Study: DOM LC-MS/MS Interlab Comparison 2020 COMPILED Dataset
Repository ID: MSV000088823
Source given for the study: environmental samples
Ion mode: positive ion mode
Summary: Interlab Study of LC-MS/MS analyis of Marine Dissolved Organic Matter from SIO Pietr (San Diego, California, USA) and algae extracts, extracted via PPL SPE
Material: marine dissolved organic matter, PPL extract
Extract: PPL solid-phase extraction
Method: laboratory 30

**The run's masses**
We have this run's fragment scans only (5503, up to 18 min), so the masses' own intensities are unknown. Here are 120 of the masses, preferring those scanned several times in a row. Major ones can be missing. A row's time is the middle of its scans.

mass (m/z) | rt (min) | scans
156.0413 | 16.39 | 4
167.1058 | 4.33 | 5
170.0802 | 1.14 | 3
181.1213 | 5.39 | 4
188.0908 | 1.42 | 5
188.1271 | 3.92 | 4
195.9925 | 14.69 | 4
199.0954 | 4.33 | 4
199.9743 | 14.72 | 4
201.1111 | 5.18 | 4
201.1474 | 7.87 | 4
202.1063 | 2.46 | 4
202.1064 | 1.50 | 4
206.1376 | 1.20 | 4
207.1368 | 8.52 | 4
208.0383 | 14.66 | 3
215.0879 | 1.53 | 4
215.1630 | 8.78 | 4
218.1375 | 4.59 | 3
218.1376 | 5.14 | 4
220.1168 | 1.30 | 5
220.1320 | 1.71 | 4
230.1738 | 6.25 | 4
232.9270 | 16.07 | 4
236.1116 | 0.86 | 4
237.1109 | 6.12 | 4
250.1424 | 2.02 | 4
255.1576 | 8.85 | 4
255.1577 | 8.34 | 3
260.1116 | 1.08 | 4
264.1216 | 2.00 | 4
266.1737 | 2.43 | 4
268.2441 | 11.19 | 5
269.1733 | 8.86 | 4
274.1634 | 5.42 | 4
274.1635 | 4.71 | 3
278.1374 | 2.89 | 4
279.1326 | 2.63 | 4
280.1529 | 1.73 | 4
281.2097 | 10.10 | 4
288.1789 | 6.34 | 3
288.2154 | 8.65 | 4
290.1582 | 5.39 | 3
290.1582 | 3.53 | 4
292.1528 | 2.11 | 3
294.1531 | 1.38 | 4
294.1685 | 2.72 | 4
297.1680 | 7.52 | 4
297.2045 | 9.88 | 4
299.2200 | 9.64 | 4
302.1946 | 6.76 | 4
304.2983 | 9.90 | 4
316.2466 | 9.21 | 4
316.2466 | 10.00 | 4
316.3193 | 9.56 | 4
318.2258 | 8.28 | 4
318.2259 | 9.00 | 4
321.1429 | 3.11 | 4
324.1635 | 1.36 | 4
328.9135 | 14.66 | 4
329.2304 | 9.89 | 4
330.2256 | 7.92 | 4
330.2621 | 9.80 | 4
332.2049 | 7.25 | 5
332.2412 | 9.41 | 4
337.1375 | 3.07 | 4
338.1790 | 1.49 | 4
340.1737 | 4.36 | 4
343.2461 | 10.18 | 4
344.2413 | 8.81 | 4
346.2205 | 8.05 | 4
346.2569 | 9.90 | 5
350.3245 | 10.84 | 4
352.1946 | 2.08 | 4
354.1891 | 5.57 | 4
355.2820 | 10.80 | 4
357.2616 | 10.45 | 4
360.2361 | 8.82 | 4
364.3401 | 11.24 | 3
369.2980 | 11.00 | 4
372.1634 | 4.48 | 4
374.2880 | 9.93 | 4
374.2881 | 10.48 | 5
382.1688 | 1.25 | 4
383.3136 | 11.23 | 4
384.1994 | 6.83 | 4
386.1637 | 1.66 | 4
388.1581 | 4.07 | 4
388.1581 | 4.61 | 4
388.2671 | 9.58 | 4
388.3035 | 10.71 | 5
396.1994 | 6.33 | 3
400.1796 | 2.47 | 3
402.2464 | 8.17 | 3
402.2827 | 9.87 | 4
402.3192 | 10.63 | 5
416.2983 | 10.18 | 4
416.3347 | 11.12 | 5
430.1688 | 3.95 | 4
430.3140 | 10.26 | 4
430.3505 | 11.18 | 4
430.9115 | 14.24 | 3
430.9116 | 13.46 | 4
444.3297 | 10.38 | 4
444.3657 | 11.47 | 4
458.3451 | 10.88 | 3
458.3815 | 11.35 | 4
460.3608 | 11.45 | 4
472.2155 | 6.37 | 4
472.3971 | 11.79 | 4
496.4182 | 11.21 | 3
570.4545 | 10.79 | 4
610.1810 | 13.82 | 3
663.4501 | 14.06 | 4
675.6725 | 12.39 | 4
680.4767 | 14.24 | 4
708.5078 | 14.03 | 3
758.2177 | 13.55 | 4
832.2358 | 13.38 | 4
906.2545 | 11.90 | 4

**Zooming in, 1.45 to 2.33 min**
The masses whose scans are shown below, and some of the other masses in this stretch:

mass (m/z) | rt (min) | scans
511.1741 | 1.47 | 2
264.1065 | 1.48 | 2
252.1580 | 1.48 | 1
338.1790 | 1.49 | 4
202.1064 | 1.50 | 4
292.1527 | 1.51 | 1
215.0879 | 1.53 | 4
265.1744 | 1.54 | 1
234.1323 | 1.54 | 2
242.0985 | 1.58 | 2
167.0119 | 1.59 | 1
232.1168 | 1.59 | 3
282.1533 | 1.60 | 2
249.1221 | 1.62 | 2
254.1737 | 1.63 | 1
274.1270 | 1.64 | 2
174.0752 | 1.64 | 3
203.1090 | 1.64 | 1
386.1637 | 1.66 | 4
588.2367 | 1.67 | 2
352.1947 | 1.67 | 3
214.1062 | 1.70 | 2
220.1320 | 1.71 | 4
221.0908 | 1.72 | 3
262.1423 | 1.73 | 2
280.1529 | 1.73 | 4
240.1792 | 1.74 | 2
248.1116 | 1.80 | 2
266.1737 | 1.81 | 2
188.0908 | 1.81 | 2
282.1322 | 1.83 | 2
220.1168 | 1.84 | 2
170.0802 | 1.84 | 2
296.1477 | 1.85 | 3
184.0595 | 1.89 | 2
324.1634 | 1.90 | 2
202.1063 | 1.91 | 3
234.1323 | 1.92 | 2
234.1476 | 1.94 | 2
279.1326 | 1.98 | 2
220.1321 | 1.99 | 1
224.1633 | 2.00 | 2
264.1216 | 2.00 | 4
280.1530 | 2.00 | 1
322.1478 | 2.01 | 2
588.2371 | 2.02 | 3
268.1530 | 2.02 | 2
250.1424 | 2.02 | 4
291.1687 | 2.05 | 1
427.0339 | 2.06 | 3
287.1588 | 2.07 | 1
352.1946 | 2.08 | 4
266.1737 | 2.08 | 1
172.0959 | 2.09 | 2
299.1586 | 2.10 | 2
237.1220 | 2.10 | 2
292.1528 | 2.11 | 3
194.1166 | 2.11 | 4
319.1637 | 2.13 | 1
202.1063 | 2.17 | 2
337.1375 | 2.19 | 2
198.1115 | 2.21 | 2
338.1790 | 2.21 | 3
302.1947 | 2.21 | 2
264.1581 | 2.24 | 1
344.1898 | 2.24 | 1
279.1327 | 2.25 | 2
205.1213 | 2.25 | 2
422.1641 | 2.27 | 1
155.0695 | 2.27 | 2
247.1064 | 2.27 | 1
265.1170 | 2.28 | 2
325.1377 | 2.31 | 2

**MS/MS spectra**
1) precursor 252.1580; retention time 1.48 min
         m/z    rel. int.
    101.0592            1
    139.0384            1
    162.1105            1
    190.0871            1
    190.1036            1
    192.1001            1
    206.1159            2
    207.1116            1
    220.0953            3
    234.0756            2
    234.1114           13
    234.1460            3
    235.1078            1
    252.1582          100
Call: Tentative composition C14H22NO3+.

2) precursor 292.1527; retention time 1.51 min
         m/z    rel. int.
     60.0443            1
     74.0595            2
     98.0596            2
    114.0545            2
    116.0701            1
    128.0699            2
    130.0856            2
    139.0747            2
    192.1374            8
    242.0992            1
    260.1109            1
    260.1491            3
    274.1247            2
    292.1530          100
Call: Likely formula C16H21NO4 ([M+H]+, ion C16H22NO4+). Estimated probability 0.81.
Fragment ions: 60.0443 = C2H6NO+; 74.0595 = C3H8NO+; 98.0596 = C5H8NO+; 114.0545 = C5H8NO2+; 116.0701 = C5H10NO2+; 128.0699 = C6H10NO2+; 130.0856 = C6H12NO2+; 139.0747 = C8H11O2+; 192.1374 = C12H18NO+; 292.1530 = C16H22NO4+ (precursor)

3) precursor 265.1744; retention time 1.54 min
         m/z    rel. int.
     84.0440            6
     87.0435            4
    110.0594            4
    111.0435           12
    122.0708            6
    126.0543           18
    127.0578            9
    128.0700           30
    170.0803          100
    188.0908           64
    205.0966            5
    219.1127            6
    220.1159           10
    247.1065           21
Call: Likely formula C11H21NO5 ([M+NH4]+, ion C11H25N2O5+). Estimated probability 0.82.
Fragment ions: 84.0440 = C4H6NO+; 110.0594 = C6H8NO+; 111.0435 = C6H7O2+; 126.0543 = C6H8NO2+; 128.0700 = C6H10NO2+; 170.0803 = C8H12NO3+; 188.0908 = C8H14NO4+; 220.1159 = C9H18NO5+ loss of C2H7N

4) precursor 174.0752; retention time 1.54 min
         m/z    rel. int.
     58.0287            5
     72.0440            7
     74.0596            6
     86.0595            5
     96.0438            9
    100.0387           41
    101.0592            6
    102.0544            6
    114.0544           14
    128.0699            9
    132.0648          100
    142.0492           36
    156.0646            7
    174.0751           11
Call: Likely formula C7H11NO4 ([M+H]+, ion C7H12NO4+). Estimated probability 0.90.
Fragment ions: 58.0287 = C2H4NO+; 72.0440 = C3H6NO+; 74.0596 = C3H8NO+; 86.0595 = C4H8NO+ loss of C3H4O3; 96.0438 = C5H6NO+ loss of C2H6O3; 100.0387 = C4H6NO2+ loss of C3H6O2; 101.0592 = C5H9O2+ loss of C2H3NO2; 102.0544 = C4H8NO2+ loss of C3H4O2; 114.0544 = C5H8NO2+ loss of C2H4O2; 128.0699 = C6H10NO2+ loss of CH2O2; 132.0648 = C5H10NO3+ loss of C2H2O; 142.0492 = C6H8NO3+ loss of CH4O; 156.0646 = C7H10NO3+ loss of H2O; 174.0751 = C7H12NO4+ (precursor)

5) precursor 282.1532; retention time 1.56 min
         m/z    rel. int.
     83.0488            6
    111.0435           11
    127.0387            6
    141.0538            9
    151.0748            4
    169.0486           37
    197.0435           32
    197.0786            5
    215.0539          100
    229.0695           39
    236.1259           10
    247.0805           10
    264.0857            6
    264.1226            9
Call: Tentative composition C11H24NO7+. Another ion of the same compound would help confirm this.

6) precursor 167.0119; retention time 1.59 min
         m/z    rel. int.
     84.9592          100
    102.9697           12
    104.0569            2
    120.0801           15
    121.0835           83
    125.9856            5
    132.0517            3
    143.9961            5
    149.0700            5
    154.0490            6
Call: Reads as inorganic or metal-containing ion. This scan alone may not settle the call. Estimated probability 0.78.

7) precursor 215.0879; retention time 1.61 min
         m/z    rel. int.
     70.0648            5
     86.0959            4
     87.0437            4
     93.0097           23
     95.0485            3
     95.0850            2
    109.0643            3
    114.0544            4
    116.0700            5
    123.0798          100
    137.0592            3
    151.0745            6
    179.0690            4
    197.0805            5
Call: Formula candidates: C8H16NaO5+, score 0.18.

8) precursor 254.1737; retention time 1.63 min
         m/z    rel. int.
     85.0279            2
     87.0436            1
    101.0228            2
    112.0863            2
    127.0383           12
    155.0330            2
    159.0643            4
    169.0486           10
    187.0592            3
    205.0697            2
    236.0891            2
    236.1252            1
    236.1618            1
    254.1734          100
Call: Tentative composition C14H24NO3+.

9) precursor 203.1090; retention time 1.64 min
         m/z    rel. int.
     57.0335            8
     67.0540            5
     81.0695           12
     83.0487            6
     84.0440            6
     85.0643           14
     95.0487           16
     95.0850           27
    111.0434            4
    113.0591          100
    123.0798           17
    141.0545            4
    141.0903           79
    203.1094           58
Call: Likely formula C10H19O2S ([M]+, ion C10H19O2S+). Estimated probability 0.86.
Fragment ions: 57.0335 = C3H5O+; 67.0540 = C5H7+; 81.0695 = C6H9+; 83.0487 = C5H7O+; 85.0643 = C5H9O+; 95.0487 = C6H7O+; 95.0850 = C7H11+; 111.0434 = C6H7O2+; 113.0591 = C6H9O2+ loss of C4H10S; 123.0798 = C8H11O+; 141.0903 = C8H13O2+ loss of C2H6S; 203.1094 = C10H19O2S+ (precursor)

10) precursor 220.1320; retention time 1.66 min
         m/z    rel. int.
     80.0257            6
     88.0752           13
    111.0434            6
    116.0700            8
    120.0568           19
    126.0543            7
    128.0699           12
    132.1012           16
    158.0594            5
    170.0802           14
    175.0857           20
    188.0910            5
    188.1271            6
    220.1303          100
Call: Fragments with one fitting formula: 132.1012 C6H14NO2+, 128.0699 C6H10NO2+, 126.0543 C6H8NO2+, 116.0700 C5H10NO2+, 111.0434 C6H7O2+, 88.0752 C4H10NO+.

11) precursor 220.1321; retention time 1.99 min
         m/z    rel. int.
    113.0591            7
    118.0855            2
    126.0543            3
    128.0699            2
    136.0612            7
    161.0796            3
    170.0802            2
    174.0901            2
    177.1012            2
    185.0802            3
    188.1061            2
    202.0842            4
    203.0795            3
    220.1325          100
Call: Tentative composition C13H18NO2+. This scan alone may not settle the call. Estimated probability 0.83.
Fragment ions: 113.0591 = C6H9O2+; 118.0855 = C5H12NO2+; 126.0543 = C6H8NO2+ loss of C7H10; 128.0699 = C6H10NO2+ loss of C7H8; 174.0901 = C11H12NO+ loss of C2H6O; 188.1061 = C12H14NO+ loss of CH4O; 220.1325 = C13H18NO2+ (precursor)

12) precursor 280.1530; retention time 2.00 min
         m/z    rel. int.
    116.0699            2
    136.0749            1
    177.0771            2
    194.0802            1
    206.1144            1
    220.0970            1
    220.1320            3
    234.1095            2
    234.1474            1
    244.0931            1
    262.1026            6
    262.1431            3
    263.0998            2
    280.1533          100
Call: Tentative composition C15H22NO4+. Estimated probability 0.80.
Fragment ions: 116.0699 = C5H10NO2+; 136.0749 = C8H10NO+; 177.0771 = C10H11NO2+•; 194.0802 = C10H12NO3+ loss of C5H10O; 220.1320 = C13H18NO2+ loss of C2H4O2; 234.1474 = C14H20NO2+ loss of CH2O2; 262.1431 = C15H20NO3+ loss of H2O; 280.1533 = C15H22NO4+ (precursor)

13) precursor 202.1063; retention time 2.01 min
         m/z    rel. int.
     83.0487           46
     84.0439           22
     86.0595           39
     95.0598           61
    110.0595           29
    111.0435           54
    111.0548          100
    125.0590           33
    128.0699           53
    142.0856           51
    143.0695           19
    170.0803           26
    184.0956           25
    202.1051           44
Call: Composition C9H16NO4+; not identified further. Estimated probability 1.00.
Fragment ions: 83.0487 = C5H7O+; 84.0439 = C4H6NO+; 86.0595 = C4H8NO+; 110.0595 = C6H8NO+ loss of C3H8O3; 111.0435 = C6H7O2+ loss of C3H9NO2; 125.0590 = C7H9O2+ loss of C2H7NO2; 128.0699 = C6H10NO2+ loss of C3H6O2; 142.0856 = C7H12NO2+ loss of C2H4O2; 143.0695 = C7H11O3+ loss of C2H5NO; 170.0803 = C8H12NO3+ loss of CH4O; 184.0956 = C9H14NO3+ loss of H2O; 202.1051 = C9H16NO4+ (precursor)

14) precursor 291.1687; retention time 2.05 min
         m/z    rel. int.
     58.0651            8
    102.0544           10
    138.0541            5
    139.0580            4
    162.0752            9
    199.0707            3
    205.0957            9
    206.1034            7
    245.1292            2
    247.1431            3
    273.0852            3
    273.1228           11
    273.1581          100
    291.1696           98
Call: Likely formula C16H22N2O3 ([M+H]+, ion C16H23N2O3+). Estimated probability 0.78.
Fragment ions: 58.0651 = C3H8N+; 102.0544 = C4H8NO2+; 138.0541 = C7H8NO2+; 205.0957 = C11H13N2O2+ loss of C5H10O; 273.1581 = C16H21N2O2+ loss of H2O; 291.1696 = C16H23N2O3+ (precursor)

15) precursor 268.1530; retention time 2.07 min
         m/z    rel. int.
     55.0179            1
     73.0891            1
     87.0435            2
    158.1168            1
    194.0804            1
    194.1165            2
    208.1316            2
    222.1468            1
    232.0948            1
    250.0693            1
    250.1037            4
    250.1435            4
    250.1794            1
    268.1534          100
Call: Tentative composition C14H22NO4+. Estimated probability 0.82.
Fragment ions: 55.0179 = C3H3O+; 87.0435 = C4H7O2+; 158.1168 = C8H16NO2+; 194.0804 = C10H12NO3+ loss of C4H10O; 194.1165 = C11H16NO2+ loss of C3H6O2; 208.1316 = C12H18NO2+ loss of C2H4O2; 222.1468 = C13H20NO2+ loss of CH2O2; 268.1534 = C14H22NO4+ (precursor)

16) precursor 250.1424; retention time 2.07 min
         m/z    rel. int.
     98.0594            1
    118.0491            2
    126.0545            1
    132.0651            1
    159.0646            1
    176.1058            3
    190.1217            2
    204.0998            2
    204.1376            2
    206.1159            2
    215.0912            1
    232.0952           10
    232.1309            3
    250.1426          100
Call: Composition C14H20NO3+; not identified further. Estimated probability 1.00.
Fragment ions: 98.0594 = C5H8NO+; 118.0491 = C4H8NO3+; 126.0545 = C6H8NO2+; 132.0651 = C5H10NO3+; 176.1058 = C11H14NO+ loss of C3H6O2; 190.1217 = C12H16NO+ loss of C2H4O2; 204.0998 = C12H14NO2+ loss of C2H6O; 204.1376 = C13H18NO+ loss of CH2O2; 206.1159 = C12H16NO2+ loss of C2H4O; 250.1426 = C14H20NO3+ (precursor)

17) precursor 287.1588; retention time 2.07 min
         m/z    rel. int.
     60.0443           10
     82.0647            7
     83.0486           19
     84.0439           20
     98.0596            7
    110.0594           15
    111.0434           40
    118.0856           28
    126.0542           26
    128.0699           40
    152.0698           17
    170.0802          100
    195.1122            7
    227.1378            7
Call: Composition C13H23N2O5+; not identified further. Estimated probability 0.98.
Fragment ions: 60.0443 = C2H6NO+; 82.0647 = C5H8N+; 83.0486 = C5H7O+; 84.0439 = C4H6NO+; 98.0596 = C5H8NO+; 110.0594 = C6H8NO+; 111.0434 = C6H7O2+; 118.0856 = C5H12NO2+; 126.0542 = C6H8NO2+; 128.0699 = C6H10NO2+; 152.0698 = C8H10NO2+; 170.0802 = C8H12NO3+; 195.1122 = C10H15N2O2+ loss of C3H8O3; 227.1378 = C11H19N2O3+ loss of C2H4O2

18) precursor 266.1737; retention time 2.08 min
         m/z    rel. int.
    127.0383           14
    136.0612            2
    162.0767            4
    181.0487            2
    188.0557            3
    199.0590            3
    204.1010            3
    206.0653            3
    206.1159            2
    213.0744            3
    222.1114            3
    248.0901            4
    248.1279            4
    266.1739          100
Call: Tentative composition C15H24NO3+.

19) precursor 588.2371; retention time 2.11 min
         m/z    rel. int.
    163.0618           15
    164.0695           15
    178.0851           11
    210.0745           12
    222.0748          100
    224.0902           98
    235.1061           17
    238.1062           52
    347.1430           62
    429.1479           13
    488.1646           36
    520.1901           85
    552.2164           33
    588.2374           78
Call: Losses from the precursor: 2 H2O to 552.2164. Formula candidates: C25H38N3O13+, score 0.18.

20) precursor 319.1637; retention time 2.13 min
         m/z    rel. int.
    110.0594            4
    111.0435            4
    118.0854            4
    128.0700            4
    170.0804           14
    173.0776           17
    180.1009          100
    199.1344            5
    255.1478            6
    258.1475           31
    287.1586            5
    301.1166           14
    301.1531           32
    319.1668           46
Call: Composition C17H23N2O4+; not identified further. Estimated probability 0.97. Likely class: Pyrroles.
Fragment ions: 110.0594 = C6H8NO+; 111.0435 = C6H7O2+; 118.0854 = C5H12NO2+; 128.0700 = C6H10NO2+; 170.0804 = C8H12NO3+; 180.1009 = C10H14NO2+; 255.1478 = C16H19N2O+ loss of CH2O2 + H2O; 258.1475 = C16H20NO2+ loss of CH3NO2; 301.1531 = C17H21N2O3+ loss of H2O; 319.1668 = C17H23N2O4+ (precursor)

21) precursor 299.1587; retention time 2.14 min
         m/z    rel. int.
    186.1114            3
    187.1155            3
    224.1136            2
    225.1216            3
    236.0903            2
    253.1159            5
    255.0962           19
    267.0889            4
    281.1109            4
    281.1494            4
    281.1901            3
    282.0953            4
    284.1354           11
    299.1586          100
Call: Likely formula C14H22N2O5 ([M+H]+, ion C14H23N2O5+). Estimated probability 0.84.
Fragment ions: 186.1114 = C9H16NO3+; 224.1136 = C11H16N2O3+•; 225.1216 = C11H17N2O3+ loss of C3H6O2; 236.0903 = C12H14NO4+; 253.1159 = C12H17N2O4+ loss of C2H6O; 255.0962 = C11H15N2O5+ loss of C3H8; 284.1354 = C13H20N2O5+•; 299.1586 = C14H23N2O5+ (precursor)

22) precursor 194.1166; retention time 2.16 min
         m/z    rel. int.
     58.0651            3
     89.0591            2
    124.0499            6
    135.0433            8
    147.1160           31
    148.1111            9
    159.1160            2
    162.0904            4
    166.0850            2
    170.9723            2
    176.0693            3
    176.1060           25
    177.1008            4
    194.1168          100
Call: Composition C11H16NO2+; not identified further. Estimated probability 1.00.
Fragment ions: 58.0651 = C3H8N+; 135.0433 = C8H7O2+ loss of C3H9N; 148.1111 = C10H14N+ loss of CH2O2; 162.0904 = C10H12NO+ loss of CH4O; 166.0850 = C9H12NO2+ loss of C2H4; 176.1060 = C11H14NO+ loss of H2O; 194.1168 = C11H16NO2+ (precursor)

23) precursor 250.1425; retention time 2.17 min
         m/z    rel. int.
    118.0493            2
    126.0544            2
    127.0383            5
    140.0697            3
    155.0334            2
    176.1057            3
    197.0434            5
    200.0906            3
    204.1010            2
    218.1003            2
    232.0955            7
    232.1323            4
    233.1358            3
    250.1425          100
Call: Tentative composition C14H20NO3+. Estimated probability 0.72.
Fragment ions: 118.0493 = C4H8NO3+; 126.0544 = C6H8NO2+; 127.0383 = C6H7O3+; 140.0697 = C7H10NO2+; 176.1057 = C11H14NO+ loss of C3H6O2; 204.1010 = C12H14NO2+ loss of C2H6O; 232.1323 = C14H18NO2+ loss of H2O; 250.1425 = C14H20NO3+ (precursor)

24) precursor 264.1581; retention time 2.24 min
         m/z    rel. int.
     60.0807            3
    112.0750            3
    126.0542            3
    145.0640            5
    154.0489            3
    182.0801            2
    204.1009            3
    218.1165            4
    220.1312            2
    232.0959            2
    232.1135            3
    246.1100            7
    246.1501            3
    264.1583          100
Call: Tentative composition C15H22NO3+. Estimated probability 0.72.
Fragment ions: 60.0807 = C3H10N+; 112.0750 = C6H10NO+; 126.0542 = C6H8NO2+; 145.0640 = C10H9O+; 154.0489 = C7H8NO3+; 182.0801 = C9H12NO3+ loss of C6H10; 204.1009 = C12H14NO2+ loss of C3H8O; 218.1165 = C13H16NO2+ loss of C2H6O; 220.1312 = C13H18NO2+ loss of C2H4O; 264.1583 = C15H22NO3+ (precursor)

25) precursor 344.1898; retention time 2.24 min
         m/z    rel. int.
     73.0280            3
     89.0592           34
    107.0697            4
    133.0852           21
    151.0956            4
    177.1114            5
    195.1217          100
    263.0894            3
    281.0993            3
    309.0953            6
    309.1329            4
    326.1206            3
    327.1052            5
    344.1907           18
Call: Likely formula C13H26O9 ([M+NH4]+, ion C13H30NO9+). Estimated probability 0.91. Likely class: Organooxygen compounds.
Fragment ions: 89.0592 = C4H9O2+; 133.0852 = C6H13O3+; 177.1114 = C8H17O4+; 195.1217 = C8H19O5+; 344.1907 = C13H30NO9+ (precursor)
Ranked candidates for C13H26O9 [M+NH4]+: OCCOCCOCCOCCOC1OCC(O)C(O)C1O (in silico): 0.13; OCCOCCOCCOCCOC1OC(CO)C(O)C1O (in silico): 0.04; none of these: 0.83

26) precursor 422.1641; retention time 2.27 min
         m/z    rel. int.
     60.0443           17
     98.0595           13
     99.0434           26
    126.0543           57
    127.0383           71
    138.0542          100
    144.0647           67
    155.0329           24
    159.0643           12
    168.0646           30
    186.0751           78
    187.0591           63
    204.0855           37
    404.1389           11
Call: Composition C17H28NO11+; not identified further. Estimated probability 1.00. Likely class: Organooxygen compounds.
Fragment ions: 60.0443 = C2H6NO+; 98.0595 = C5H8NO+; 99.0434 = C5H7O2+; 126.0543 = C6H8NO2+; 127.0383 = C6H7O3+; 138.0542 = C7H8NO2+; 144.0647 = C6H10NO3+; 155.0329 = C7H7O4+; 159.0643 = C7H11O4+; 168.0646 = C8H10NO3+; 186.0751 = C8H12NO4+; 187.0591 = C8H11O5+; 204.0855 = C8H14NO5+

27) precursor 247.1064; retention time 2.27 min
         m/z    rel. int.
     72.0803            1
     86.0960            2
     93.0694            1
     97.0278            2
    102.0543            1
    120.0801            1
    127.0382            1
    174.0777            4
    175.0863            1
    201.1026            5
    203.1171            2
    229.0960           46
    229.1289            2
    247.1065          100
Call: Composition C13H15N2O3+; not identified further. Estimated probability 1.00.
Fragment ions: 203.1171 = C12H15N2O+ loss of CO2; 229.0960 = C13H13N2O2+ loss of H2O; 247.1065 = C13H15N2O3+ (precursor)

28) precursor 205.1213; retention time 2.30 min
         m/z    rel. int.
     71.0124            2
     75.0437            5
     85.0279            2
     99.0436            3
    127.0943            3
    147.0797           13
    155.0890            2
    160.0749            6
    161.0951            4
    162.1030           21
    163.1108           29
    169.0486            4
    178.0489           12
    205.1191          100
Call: Losses from the precursor: C2H2O to 163.1108. Formula candidates: C13H17O2+, score 0.55. If C13H17O2+: assigned ions: 163.1108 C11H15O+, 161.0951 C11H13O+, 147.0797 C10H11O+, 99.0436 C5H7O2+, 85.0279 C4H5O2+, 75.0437 C3H7O2+, 71.0124 C3H3O2+.

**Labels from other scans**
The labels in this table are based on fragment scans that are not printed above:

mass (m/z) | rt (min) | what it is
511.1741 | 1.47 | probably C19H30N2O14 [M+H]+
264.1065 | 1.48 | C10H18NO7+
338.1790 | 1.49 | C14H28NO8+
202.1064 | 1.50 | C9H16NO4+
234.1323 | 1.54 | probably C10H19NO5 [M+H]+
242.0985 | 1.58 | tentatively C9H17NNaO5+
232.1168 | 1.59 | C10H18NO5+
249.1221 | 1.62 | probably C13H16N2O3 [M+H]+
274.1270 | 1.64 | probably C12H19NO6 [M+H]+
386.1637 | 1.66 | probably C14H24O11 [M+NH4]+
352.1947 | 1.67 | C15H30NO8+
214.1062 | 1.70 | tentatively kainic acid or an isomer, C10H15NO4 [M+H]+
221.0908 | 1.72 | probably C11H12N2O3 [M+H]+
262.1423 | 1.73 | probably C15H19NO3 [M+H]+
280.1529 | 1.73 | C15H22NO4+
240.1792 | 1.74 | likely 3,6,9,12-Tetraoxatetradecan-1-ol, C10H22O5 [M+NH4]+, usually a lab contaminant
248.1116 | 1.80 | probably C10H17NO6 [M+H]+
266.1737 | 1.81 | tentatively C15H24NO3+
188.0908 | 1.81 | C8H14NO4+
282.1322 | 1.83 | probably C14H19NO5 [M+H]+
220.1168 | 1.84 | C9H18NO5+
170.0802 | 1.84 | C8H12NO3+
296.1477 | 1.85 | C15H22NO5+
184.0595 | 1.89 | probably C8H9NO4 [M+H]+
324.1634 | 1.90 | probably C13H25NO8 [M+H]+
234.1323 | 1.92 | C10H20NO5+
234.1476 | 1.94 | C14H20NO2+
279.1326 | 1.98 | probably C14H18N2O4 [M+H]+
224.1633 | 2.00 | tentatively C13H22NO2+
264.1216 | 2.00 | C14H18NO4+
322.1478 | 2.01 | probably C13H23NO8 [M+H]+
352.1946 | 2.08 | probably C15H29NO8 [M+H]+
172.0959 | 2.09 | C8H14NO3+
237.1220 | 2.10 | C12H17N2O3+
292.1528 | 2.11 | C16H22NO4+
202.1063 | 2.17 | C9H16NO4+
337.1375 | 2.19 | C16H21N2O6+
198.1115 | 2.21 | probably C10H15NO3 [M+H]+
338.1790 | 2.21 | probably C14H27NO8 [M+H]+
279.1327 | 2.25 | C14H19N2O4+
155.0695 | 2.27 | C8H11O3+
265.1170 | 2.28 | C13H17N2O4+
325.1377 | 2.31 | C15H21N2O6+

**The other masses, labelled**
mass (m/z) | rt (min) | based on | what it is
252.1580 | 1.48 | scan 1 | tentatively C14H22NO3+
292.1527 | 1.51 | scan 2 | probably C16H21NO4 [M+H]+
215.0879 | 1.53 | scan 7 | unassigned
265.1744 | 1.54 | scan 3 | probably C11H21NO5 [M+NH4]+
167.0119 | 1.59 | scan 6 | probably an inorganic or metal-containing ion
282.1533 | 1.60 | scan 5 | tentatively C11H24NO7+
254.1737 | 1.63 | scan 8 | tentatively C14H24NO3+
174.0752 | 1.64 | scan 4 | probably C7H11NO4 [M+H]+
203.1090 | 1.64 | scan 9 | probably C10H19O2S [M]+
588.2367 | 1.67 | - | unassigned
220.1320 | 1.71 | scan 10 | unassigned
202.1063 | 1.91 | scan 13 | C9H16NO4+
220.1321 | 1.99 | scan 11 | tentatively C13H18NO2+
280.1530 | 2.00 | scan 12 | tentatively C15H22NO4+
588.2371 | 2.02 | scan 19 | unassigned
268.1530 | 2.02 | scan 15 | tentatively C14H22NO4+
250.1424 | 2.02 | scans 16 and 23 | C14H20NO3+
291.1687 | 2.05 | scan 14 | probably C16H22N2O3 [M+H]+
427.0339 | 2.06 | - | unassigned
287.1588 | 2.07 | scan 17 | C13H23N2O5+
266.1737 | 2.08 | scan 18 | tentatively C15H24NO3+
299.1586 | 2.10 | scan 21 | probably C14H22N2O5 [M+H]+
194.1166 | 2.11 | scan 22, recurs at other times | C11H16NO2+ (perhaps background, or a peak's tail)
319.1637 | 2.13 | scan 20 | C17H23N2O4+
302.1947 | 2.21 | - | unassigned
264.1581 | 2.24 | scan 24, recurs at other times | tentatively C15H22NO3+ (perhaps background, or a peak's tail)
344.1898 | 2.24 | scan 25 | probably C13H26O9 [M+NH4]+
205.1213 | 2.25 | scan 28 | unassigned
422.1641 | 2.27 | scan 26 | C17H28NO11+
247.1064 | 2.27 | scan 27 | C13H15N2O3+